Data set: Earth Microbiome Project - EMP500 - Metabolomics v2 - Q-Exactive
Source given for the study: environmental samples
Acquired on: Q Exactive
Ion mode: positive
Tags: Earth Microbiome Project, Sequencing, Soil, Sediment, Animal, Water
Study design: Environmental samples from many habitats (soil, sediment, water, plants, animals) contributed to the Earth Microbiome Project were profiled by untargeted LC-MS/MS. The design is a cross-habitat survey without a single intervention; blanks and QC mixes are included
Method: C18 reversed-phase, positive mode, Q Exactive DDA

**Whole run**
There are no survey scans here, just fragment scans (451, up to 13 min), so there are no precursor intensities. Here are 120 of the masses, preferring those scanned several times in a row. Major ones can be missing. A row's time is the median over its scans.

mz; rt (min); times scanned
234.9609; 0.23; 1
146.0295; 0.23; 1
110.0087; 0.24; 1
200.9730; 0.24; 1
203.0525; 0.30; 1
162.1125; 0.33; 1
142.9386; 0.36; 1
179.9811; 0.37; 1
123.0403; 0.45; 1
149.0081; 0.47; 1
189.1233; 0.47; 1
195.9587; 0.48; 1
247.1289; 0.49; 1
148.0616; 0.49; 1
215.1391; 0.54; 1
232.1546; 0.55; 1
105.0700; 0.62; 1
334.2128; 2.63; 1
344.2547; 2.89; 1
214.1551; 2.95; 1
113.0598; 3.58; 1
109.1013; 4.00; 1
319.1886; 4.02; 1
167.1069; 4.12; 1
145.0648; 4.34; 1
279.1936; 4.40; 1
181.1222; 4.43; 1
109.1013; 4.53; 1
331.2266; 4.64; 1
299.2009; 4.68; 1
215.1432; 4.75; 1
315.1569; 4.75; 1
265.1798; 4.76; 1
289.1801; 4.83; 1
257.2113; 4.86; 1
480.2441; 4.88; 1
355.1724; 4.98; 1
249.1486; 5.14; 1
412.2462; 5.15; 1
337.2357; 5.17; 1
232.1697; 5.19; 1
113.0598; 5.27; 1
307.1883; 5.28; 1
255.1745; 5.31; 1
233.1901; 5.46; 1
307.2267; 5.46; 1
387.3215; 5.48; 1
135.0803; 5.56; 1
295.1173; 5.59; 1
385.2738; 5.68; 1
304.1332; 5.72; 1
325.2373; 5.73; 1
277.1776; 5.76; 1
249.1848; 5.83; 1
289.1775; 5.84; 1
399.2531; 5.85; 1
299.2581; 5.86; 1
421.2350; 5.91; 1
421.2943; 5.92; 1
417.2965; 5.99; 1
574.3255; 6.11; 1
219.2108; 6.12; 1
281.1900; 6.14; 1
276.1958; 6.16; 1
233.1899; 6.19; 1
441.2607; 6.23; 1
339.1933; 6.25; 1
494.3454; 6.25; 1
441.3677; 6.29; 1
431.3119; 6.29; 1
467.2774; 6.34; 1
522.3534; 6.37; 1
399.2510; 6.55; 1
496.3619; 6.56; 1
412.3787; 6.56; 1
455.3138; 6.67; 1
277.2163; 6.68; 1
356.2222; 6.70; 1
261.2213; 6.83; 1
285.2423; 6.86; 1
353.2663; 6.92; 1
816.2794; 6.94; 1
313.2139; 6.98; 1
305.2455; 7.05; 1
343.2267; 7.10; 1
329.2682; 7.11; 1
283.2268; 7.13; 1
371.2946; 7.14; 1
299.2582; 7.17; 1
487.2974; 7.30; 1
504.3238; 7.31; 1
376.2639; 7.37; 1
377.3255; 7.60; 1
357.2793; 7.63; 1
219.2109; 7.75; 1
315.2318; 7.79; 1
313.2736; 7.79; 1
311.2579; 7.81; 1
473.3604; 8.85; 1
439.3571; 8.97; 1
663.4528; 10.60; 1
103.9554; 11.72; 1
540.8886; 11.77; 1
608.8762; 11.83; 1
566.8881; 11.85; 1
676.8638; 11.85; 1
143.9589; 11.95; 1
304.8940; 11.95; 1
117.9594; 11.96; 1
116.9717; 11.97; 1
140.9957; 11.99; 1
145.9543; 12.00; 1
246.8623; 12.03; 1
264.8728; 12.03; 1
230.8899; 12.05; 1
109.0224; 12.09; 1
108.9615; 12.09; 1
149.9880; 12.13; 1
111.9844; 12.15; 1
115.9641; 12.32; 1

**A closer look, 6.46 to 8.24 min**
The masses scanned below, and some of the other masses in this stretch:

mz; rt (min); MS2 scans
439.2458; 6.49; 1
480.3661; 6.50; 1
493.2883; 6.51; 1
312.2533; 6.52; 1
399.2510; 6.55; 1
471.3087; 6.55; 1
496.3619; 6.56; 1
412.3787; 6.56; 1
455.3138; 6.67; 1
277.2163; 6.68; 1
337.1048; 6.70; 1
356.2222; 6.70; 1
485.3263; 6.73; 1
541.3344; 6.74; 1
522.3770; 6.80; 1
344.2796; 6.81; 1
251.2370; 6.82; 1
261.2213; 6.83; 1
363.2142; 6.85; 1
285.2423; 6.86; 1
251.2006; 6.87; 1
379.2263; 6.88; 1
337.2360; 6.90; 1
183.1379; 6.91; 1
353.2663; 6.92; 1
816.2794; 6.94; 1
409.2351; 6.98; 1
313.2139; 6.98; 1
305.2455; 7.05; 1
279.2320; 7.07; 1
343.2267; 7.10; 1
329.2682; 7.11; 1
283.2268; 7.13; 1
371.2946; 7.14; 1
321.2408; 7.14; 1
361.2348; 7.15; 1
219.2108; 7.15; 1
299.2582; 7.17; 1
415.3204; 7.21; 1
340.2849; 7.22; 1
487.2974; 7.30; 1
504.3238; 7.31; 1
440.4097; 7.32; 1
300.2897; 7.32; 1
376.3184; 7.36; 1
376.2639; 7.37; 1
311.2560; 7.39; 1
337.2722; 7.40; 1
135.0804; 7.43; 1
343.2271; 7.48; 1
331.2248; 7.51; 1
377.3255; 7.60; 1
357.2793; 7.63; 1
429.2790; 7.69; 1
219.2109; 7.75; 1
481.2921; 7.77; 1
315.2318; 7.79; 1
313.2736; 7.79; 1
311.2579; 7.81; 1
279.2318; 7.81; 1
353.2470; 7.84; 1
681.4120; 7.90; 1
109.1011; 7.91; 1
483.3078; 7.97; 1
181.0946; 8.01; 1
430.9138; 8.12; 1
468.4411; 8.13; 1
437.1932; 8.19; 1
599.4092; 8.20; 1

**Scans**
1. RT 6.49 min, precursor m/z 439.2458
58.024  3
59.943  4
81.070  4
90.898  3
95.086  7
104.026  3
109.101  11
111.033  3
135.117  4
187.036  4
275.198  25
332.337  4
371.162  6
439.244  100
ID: Ion formula probably C25H36NaO5+. This scan alone may not settle the call.
Peak formulas, by exact mass: 81.070 C6H9+; 95.086 C7H11+; 104.026 C7H4O+•; 109.101 C8H13+; 135.117 C10H15+; 275.198 C16H28NaO2+; 439.244 precursor
Structure candidates for C25H36O5 [M+Na]+, most likely first: manoalide, CC(=CCCC1=CCC(C2=CC(=O)OC2O)OC1O)CCC1=C(C)CCCC1(C)C, p=0.22; not listed, p=0.78

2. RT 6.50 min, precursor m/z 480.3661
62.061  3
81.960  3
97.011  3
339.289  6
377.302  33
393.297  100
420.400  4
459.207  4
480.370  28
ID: The ion is C26H51NNaO5+. Another ion of the same compound would help confirm this.
Peak formulas, by exact mass: 339.289 C21H39O3+; 377.302 C22H42NaO3+; 393.297 C22H42NaO4+ (loss of C4H9NO); 480.370 precursor

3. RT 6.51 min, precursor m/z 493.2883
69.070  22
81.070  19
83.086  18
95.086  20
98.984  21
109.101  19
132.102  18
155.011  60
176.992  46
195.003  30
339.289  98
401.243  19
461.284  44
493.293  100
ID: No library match. Formula: undetermined. Low-mass fragments fit 132.102 C6H14NO2+, 109.101 C8H13+, 95.086 C7H11+, 83.086 C6H11+, 81.070 C6H9+, 69.070 C5H9+.

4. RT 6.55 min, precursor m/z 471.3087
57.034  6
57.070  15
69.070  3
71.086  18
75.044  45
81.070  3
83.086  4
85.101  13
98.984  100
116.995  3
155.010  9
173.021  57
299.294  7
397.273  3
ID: Tentatively the lipid LPG O-16:0 (C22H47O8P, [M+H]+).
Peak formulas, by exact mass: 57.034 C3H5O+; 57.070 C4H9+; 71.086 C5H11+; 75.044 C3H7O2+; 85.101 C6H13+; 98.984 H4O4P+; 155.010 C3H8O5P+; 173.021 C3H10O6P+; 299.294 C19H39O2+

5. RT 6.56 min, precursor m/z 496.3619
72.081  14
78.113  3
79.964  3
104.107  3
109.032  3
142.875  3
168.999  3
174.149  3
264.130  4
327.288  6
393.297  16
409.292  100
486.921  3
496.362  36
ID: Ion formula probably C26H51NNaO6+. This scan alone may not settle the call.
Peak formulas, by exact mass: 72.081 C4H10N+; 393.297 C22H42NaO4+; 409.292 C22H42NaO5+ (loss of C4H9NO); 496.362 precursor

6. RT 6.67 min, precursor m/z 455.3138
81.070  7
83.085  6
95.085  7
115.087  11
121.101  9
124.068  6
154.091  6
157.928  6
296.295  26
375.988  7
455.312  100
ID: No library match. Formula: undetermined. Low-mass fragments fit 115.087 C5H11N2O+, 95.085 C7H11+, 83.085 C6H11+, 81.070 C6H9+.

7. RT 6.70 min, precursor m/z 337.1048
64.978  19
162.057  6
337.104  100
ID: Ion formula probably C18H18NaO5+. This scan alone may not settle the call.

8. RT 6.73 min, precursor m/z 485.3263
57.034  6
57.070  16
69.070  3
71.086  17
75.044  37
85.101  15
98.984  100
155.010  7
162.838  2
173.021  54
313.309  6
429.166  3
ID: Ion formula probably C30H45O5+. Another ion of the same compound would help confirm this. Some main peaks are unassigned, so the spectrum may be mixed.

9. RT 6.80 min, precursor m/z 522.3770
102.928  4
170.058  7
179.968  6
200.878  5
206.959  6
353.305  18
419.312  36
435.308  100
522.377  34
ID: Ion formula probably C28H53NNaO6+. This scan alone may not settle the call.
Peak formulas, by exact mass: 353.305 C22H41O3+; 435.308 C24H44NaO5+ (loss of C4H9NO); 522.377 precursor

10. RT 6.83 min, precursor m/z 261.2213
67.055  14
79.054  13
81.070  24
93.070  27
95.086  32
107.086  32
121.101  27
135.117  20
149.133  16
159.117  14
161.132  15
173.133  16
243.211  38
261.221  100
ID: Tentatively the lipid FA 18:3 (C18H30O2, [M+H-H2O]+).
Peak formulas, by exact mass: 67.055 C5H7+; 79.054 C6H7+; 81.070 C6H9+; 93.070 C7H9+; 95.086 C7H11+; 107.086 C8H11+; 121.101 C9H13+; 135.117 C10H15+; 149.133 C11H17+; 159.117 C12H15+; 161.132 C12H17+; 173.133 C13H17+ (loss of C5H12O); 243.211 C18H27+ (loss of H2O); 261.221 precursor

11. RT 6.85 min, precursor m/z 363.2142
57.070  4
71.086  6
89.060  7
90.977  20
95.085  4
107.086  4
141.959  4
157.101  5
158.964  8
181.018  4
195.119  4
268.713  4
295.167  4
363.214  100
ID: The ion is C19H32NaO5+. Another ion of the same compound would help confirm this.

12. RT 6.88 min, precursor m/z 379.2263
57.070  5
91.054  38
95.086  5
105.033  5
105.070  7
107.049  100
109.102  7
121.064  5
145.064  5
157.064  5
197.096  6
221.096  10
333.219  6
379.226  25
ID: The ion is C25H31O3+.
Peak formulas, by exact mass: 57.070 C4H9+; 91.054 C7H7+; 95.086 C7H11+; 105.033 C7H5O+; 105.070 C8H9+; 107.049 C7H7O+; 109.102 C8H13+; 121.064 C8H9O+; 145.064 C10H9O+; 197.096 C14H13O+; 221.096 C16H13O+; 379.226 precursor

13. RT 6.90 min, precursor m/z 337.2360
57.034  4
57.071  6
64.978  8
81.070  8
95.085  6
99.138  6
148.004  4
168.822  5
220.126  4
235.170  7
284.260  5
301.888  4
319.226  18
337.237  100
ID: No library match. Formula: undetermined. Neutral losses: H2O to 319.226. Low-mass fragments fit 95.085 C7H11+, 81.070 C6H9+, 57.034 C3H5O+.

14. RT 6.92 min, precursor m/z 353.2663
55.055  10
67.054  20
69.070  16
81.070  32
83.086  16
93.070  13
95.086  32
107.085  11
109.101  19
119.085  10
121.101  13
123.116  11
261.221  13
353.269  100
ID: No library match. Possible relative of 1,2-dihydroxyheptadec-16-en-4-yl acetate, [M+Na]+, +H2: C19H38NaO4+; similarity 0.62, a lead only. Tentative formulas, best first: C19H38NaO4+, score 0.12. Low-mass fragments fit 123.116 C9H15+, 121.101 C9H13+, 119.085 C9H11+, 109.101 C8H13+, 95.086 C7H11+, 93.070 C7H9+, 83.086 C6H11+, 81.070 C6H9+, 69.070 C5H9+, 67.054 C5H7+, 55.055 C4H7+.

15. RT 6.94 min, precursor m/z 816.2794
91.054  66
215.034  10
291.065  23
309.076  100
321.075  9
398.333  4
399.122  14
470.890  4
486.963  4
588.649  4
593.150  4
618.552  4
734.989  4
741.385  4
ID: Ion formula probably C50H42NO10+.
Peak formulas, by exact mass: 91.054 C7H7+; 215.034 C12H7O4+; 291.065 C18H11O4+; 309.076 C18H13O5+; 321.075 C19H13O5+; 399.122 C25H19O5+
Structure candidates for C50H38O10 [M+NH4]+, most likely first: O=C(Cc1ccccc1)Oc1c(OC(=O)Cc2ccccc2)c(-c2ccc(O)cc2)c(OC(=O)Cc2ccccc2)c(OC(=O)Cc2ccccc2)c1-c1ccc(O)cc1, p=0.45; not listed, p=0.55

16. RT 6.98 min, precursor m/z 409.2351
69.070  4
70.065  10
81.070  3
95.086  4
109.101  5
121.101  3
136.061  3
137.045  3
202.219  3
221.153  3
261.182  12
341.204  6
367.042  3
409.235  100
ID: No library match. Formula: undetermined. Low-mass fragments fit 137.045 C5H5N4O+, 109.101 C8H13+, 95.086 C7H11+, 81.070 C6H9+, 70.065 C4H8N+, 69.070 C5H9+. Possible markers: 70.065 (proline immonium).

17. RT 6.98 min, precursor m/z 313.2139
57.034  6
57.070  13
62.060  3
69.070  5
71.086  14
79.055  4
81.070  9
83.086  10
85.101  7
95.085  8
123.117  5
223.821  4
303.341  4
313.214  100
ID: The ion is C19H30NaO2+. Class: Fatty Acyls. Another ion of the same compound would help confirm this.
Peak formulas, by exact mass: 57.034 C3H5O+; 57.070 C4H9+; 69.070 C5H9+; 71.086 C5H11+; 79.055 C6H7+; 81.070 C6H9+; 83.086 C6H11+; 85.101 C6H13+; 95.085 C7H11+; 123.117 C9H15+; 313.214 precursor

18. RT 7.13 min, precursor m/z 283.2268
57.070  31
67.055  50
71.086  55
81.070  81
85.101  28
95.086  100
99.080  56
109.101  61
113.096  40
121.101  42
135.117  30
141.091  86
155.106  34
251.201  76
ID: Tentatively the lipid FA 16:2;O methyl ester (C17H30O3, [M+H]+).
Peak formulas, by exact mass: 57.070 C4H9+; 67.055 C5H7+; 71.086 C5H11+; 81.070 C6H9+; 85.101 C6H13+; 95.086 C7H11+; 99.080 C6H11O+; 109.101 C8H13+; 113.096 C7H13O+; 121.101 C9H13+; 135.117 C10H15+; 141.091 C8H13O2+; 155.106 C9H15O2+; 251.201 C16H27O2+ (loss of CH4O)

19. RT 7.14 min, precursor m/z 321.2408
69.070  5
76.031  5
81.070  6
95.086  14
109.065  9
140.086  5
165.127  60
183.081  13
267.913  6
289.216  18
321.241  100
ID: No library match. Formula: undetermined. Low-mass fragments fit 165.127 C11H17O+, 109.065 C7H9O+, 95.086 C7H11+, 81.070 C6H9+, 69.070 C5H9+.

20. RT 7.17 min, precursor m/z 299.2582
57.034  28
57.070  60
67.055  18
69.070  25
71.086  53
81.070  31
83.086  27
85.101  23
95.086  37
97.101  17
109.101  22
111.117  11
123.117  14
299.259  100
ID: Probably MG 15:0, C18H36O4, as [M+H-H2O]+.
Peak formulas, by exact mass: 57.034 C3H5O+; 57.070 C4H9+; 67.055 C5H7+; 69.070 C5H9+; 71.086 C5H11+; 81.070 C6H9+; 83.086 C6H11+; 85.101 C6H13+; 95.086 C7H11+; 97.101 C7H13+; 109.101 C8H13+; 111.117 C8H15+; 123.117 C9H15+; 299.259 precursor

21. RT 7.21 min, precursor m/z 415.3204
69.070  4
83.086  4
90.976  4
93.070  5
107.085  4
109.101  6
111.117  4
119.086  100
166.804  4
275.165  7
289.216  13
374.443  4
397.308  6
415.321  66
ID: C27H43O3+; most likely C27H42O3 as [M+H]+. No structure assigned.
Peak formulas, by exact mass: 69.070 C5H9+; 83.086 C6H11+; 93.070 C7H9+; 109.101 C8H13+; 111.117 C8H15+; 119.086 C9H11+; 275.165 C17H23O3+; 289.216 C19H29O2+; 415.321 precursor
Structure candidates for C27H46O5 [M+H-2H2O]+, most likely first: CCC1C(O)C2C(CC(O)C3(C)C(C(C)CC(C)C(=O)O)CCC23)C2(C)CCC(O)CC12, p=0.13; not listed, p=0.87

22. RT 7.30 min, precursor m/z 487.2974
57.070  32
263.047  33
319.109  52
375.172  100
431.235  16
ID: [M+H]+ of C29H43O4P; best candidate, uncertain: CC(C)(C)c1cc2c(c(C(C)(C)C)c1)OP(=O)(O)Oc1c(cc(C(C)(C)C)cc1C(C)(C)C)C2. Class: Organic phosphoric acids and derivatives.
Peak formulas, by exact mass: 57.070 C4H9+; 263.047 C13H12O4P+; 319.109 C17H20O4P+; 375.172 C21H28O4P+; 431.235 C25H36O4P+ (loss of C4H8)
Structure candidates for C29H43O4P [M+H]+, most likely first: CC(C)(C)c1cc2c(c(C(C)(C)C)c1)OP(=O)(O)Oc1c(cc(C(C)(C)C)cc1C(C)(C)C)C2, p=0.54; CC(C)(C)c1ccc2c(C(C)(C)C)c1Cc1c(C(C)(C)C)ccc(c1C(C)(C)C)OP(=O)(O)O2, p=0.04; COP1(=O)Oc2c(cc(C(C)(C)C)cc2C(C)(C)C)-c2cc(C(C)(C)C)cc(C(C)(C)C)c2O1, p=0.04; CC(C)(C)c1cc2c(c(C(C)(C)C)c1)Cc1c(cc(C(C)(C)C)cc1C(C)(C)C)OP(=O)(O)O2, p=0.04; not listed, p=0.34

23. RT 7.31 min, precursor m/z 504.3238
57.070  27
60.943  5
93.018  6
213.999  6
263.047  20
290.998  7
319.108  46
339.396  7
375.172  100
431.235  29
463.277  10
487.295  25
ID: Comes out with scan 22, and the two masses fit one molecule, C29H43O4P, as [M+H]+ there and [M+NH4]+ here. [M+NH4]+ of C29H43O4P; best candidate, uncertain: CC(C)(C)c1cc2c(c(C(C)(C)C)c1)OP(=O)(O)Oc1c(cc(C(C)(C)C)cc1C(C)(C)C)C2.
Peak formulas, by exact mass: 57.070 C4H9+; 263.047 C13H12O4P+; 375.172 C21H28O4P+; 431.235 C25H36O4P+ (loss of C4H11N)
Structure candidates for C29H43O4P [M+NH4]+, most likely first: CC(C)(C)c1cc2c(c(C(C)(C)C)c1)OP(=O)(O)Oc1c(cc(C(C)(C)C)cc1C(C)(C)C)C2, p=0.61; not listed, p=0.39

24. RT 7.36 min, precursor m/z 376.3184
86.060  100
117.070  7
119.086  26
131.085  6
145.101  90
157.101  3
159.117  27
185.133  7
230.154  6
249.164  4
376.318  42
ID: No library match. Formula: undetermined. Low-mass fragments fit 159.117 C12H15+, 145.101 C11H13+, 131.085 C10H11+, 119.086 C9H11+, 117.070 C9H9+, 86.060 C4H8NO+.

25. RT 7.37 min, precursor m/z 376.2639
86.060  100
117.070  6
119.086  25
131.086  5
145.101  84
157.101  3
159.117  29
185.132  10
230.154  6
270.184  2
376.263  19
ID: Ion formula probably C26H34NO+.
Peak formulas, by exact mass: 86.060 C4H8NO+; 117.070 C9H9+; 119.086 C9H11+; 131.086 C10H11+; 145.101 C11H13+; 159.117 C12H15+; 185.132 C14H17+; 230.154 C15H20NO+; 376.263 precursor

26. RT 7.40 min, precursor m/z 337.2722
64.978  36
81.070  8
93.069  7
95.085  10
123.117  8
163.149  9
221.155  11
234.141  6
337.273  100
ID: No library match. Formula: undetermined. Low-mass fragments fit 123.117 C9H15+, 95.085 C7H11+, 81.070 C6H9+.

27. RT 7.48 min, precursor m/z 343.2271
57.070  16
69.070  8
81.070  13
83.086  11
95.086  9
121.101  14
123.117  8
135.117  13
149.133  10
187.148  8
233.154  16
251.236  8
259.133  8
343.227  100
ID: Ion formula probably C22H31O3+.
Peak formulas, by exact mass: 57.070 C4H9+; 69.070 C5H9+; 81.070 C6H9+; 83.086 C6H11+; 95.086 C7H11+; 121.101 C9H13+; 123.117 C9H15+; 135.117 C10H15+; 149.133 C11H17+; 187.148 C14H19+; 233.154 C15H21O2+; 259.133 C16H19O3+ (loss of C6H12); 343.227 precursor

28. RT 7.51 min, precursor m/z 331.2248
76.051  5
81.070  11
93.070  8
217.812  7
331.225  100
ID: Tentatively the lipid FA 18:3;O methyl ester (C19H32O3, [M+Na]+). Another ion of the same compound would help confirm this.
Peak formulas, by exact mass: 81.070 C6H9+; 93.070 C7H9+; 331.225 precursor

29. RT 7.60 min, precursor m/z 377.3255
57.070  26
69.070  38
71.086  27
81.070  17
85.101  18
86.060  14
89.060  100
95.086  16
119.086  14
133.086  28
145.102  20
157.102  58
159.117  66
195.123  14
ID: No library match. Formula: undetermined. Low-mass fragments fit 159.117 C12H15+, 157.102 C12H13+, 145.102 C11H13+, 133.086 C6H13O3+, 119.086 C9H11+, 95.086 C7H11+, 89.060 C4H9O2+, 86.060 C4H8NO+, 85.101 C6H13+, 81.070 C6H9+, 71.086 C5H11+, 69.070 C5H9+. Possible markers: 133.086 (polyethylene glycol unit), 89.060 (polyethylene glycol unit).

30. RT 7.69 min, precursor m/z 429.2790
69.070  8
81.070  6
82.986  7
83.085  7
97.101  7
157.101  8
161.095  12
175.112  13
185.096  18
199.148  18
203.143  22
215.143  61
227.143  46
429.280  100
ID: Ion C30H37O2+. It halves on fragmentation, so it may be [2M+H]+ of C15H18O.
Peak formulas, by exact mass: 69.070 C5H9+; 81.070 C6H9+; 83.085 C6H11+; 97.101 C7H13+; 157.101 C12H13+; 161.095 C11H13O+; 175.112 C12H15O+; 185.096 C13H13O+; 199.148 C15H19+; 203.143 C14H19O+; 215.143 C15H19O+; 227.143 C16H19O+; 429.280 precursor

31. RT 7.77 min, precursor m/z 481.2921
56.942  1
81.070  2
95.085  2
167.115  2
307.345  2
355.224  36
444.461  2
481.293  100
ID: C28H42NaO5+; most likely C28H42O5 as [M+Na]+. No structure assigned.
Peak formulas, by exact mass: 81.070 C6H9+; 95.085 C7H11+; 355.224 C21H32NaO3+; 481.293 precursor

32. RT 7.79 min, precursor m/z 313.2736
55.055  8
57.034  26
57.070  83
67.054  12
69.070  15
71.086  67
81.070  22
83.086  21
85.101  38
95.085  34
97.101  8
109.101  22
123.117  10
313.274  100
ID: Probably MG 16:0, C19H38O4, as [M+H-H2O]+.
Peak formulas, by exact mass: 55.055 C4H7+; 57.034 C3H5O+; 57.070 C4H9+; 67.054 C5H7+; 69.070 C5H9+; 71.086 C5H11+; 81.070 C6H9+; 83.086 C6H11+; 85.101 C6H13+; 95.085 C7H11+; 97.101 C7H13+; 109.101 C8H13+; 123.117 C9H15+; 313.274 precursor

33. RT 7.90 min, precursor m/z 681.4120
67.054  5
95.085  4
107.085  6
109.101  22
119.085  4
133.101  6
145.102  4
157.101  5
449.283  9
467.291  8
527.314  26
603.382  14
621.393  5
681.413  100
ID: Likely Fucoxanthin, CC(=O)OC1CC(C)(C)C(=C=CC(C)=CC=CC(C)=CC=CC=C(C)C=CC=C(C)C(=O)CC23OC2(C)CC(O)CC3(C)C)C(C)(O)C1 (C42H58O6, [M+Na]+). Class: Prenol lipids.
Peak formulas, by exact mass: 67.054 C5H7+; 95.085 C7H11+; 107.085 C8H11+; 109.101 C8H13+; 119.085 C9H11+; 133.101 C10H13+; 145.102 C11H13+; 157.101 C12H13+; 527.314 C33H44NaO4+; 603.382 C40H52NaO3+ (loss of C2H6O3); 621.393 C40H54NaO4+ (loss of C2H4O2); 681.413 precursor
Structure candidates for C42H58O6 [M+Na]+, most likely first: Fucoxanthin, CC(=O)OC1CC(C)(C)C(=C=CC(C)=CC=CC(C)=CC=CC=C(C)C=CC=C(C)C(=O)CC23OC2(C)CC(O)CC3(C)C)C(C)(O)C1, p=0.80; not listed, p=0.20

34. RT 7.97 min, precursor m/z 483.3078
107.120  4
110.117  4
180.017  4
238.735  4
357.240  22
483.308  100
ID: Ion formula probably C28H44NaO5+. Another ion of the same compound would help confirm this.
Peak formulas, by exact mass: 357.240 C21H34NaO3+; 483.308 precursor

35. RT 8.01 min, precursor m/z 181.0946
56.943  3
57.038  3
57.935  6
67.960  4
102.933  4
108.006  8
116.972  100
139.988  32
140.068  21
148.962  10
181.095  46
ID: Ion formula probably C7H14N2NaO2+. Some main peaks are unassigned, so the spectrum may be mixed.

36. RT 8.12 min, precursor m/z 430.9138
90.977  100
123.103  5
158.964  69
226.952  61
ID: Reads as salt cluster ion.

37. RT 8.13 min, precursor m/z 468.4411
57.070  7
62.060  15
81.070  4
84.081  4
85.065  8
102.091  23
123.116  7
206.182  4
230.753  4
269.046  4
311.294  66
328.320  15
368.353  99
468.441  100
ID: Likely CCCCCCCCCCCCCCCCCC(=O)OCCN1C(C)(C)CC(O)CC1(C)C or a close isomer (C29H57NO3, [M+H]+). Class: Fatty Acyls.
Peak formulas, by exact mass: 57.070 C4H9+; 62.060 C2H8NO+; 81.070 C6H9+; 84.081 C5H10N+; 85.065 C5H9O+; 102.091 C5H12NO+; 123.116 C9H15+; 328.320 C20H42NO2+; 368.353 C23H46NO2+; 468.441 precursor

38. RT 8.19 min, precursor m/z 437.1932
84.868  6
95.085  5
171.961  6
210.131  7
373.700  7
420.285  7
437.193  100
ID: Ion formula probably C24H30NaO6+. This scan alone may not settle the call.

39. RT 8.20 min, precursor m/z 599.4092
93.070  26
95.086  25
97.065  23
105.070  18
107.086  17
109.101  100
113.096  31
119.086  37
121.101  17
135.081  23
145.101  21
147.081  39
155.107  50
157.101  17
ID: The ion is C40H55O4+. Class: Prenol lipids.
Peak formulas, by exact mass: 93.070 C7H9+; 95.086 C7H11+; 97.065 C6H9O+; 105.070 C8H9+; 107.086 C8H11+; 109.101 C8H13+; 113.096 C7H13O+; 119.086 C9H11+; 121.101 C9H13+; 135.081 C9H11O+; 145.101 C11H13+; 147.081 C10H11O+; 155.107 C9H15O2+; 157.101 C12H13+

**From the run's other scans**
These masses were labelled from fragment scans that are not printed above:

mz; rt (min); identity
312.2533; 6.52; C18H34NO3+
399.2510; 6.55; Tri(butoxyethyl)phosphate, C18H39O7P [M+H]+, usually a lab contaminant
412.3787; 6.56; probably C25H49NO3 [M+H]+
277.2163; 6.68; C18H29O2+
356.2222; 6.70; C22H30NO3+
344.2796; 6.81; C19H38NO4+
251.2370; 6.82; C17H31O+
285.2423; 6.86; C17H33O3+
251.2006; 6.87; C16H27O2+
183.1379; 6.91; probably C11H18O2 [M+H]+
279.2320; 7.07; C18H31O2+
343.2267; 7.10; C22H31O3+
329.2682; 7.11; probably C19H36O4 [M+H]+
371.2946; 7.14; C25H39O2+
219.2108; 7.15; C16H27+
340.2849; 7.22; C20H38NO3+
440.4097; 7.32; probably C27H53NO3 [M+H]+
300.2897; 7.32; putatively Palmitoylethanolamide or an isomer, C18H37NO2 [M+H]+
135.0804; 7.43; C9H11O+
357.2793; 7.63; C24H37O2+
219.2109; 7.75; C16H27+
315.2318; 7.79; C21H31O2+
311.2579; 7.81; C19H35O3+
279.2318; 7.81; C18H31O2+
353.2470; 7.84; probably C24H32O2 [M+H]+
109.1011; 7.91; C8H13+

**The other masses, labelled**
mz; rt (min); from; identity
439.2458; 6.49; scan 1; tentatively C25H36NaO5+
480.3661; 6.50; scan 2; probably C26H51NNaO5+
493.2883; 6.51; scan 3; not assigned
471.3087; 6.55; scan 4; tentatively LPG O-16:0, C22H47O8P [M+H]+
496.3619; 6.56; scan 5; tentatively C26H51NNaO6+
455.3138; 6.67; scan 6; not assigned
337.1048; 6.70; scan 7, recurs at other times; tentatively C18H18NaO5+ (perhaps background, or a peak's tail)
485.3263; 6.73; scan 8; tentatively C30H45O5+ (the spectrum may be mixed)
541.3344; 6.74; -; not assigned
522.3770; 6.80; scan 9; tentatively C28H53NNaO6+
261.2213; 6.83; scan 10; tentatively FA 18:3, C18H30O2 [M+H-H2O]+
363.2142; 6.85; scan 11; probably C19H32NaO5+
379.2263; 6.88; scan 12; C25H31O3+
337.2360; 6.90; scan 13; not assigned
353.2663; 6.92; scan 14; not assigned
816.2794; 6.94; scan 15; tentatively C50H42NO10+
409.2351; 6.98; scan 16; not assigned
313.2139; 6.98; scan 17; probably C19H30NaO2+
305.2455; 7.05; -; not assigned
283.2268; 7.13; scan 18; tentatively FA 16:2;O methyl ester, C17H30O3 [M+H]+
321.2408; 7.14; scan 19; not assigned
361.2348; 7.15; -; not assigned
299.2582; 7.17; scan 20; likely MG 15:0, C18H36O4 [M+H-H2O]+
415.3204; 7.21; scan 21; probably C27H42O3 [M+H]+
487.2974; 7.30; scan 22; tentatively CC(C)(C)c1cc2c(c(C(C)(C)C)c1)OP(=O)(O)Oc1c(cc(C(C)(C)C)cc1C(C)(C)C)C2, C29H43O4P [M+H]+, usually a lab contaminant
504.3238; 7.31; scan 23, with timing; probably [M+NH4]+ of the molecule that gives 487.2974 (C29H43O4P), usually a lab contaminant
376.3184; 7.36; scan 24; not assigned
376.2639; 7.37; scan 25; tentatively C26H34NO+
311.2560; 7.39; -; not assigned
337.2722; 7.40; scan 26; not assigned
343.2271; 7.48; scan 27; tentatively C22H31O3+
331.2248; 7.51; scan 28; tentatively FA 18:3;O methyl ester, C19H32O3 [M+Na]+
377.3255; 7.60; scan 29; not assigned
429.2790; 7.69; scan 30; C30H37O2+
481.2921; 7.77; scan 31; probably C28H42O5 [M+Na]+
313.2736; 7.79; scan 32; likely MG 16:0, C19H38O4 [M+H-H2O]+
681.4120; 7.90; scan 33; likely Fucoxanthin, C42H58O6 [M+Na]+
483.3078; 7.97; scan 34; tentatively C28H44NaO5+
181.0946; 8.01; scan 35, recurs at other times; tentatively C7H14N2NaO2+ (the spectrum may be mixed) (perhaps background, or a peak's tail)
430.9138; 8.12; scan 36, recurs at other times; probably a salt cluster ion (perhaps background, or a peak's tail)
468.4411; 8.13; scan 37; likely CCCCCCCCCCCCCCCCCC(=O)OCCN1C(C)(C)CC(O)CC1(C)C or an isomer, C29H57NO3 [M+H]+, usually a lab contaminant
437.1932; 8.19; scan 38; tentatively C24H30NaO6+
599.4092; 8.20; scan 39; C40H55O4+

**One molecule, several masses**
- At 7.30 min, 2 masses probably come from one molecule, tentatively CC(C)(C)c1cc2c(c(C(C)(C)C)c1)OP(=O)(O)Oc1c(cc(C(C)(C)C)cc1C(C)(C)C)C2 (C29H43O4P), usually a lab contaminant: 487.2974 [M+H]+ and 504.3238 [M+NH4]+.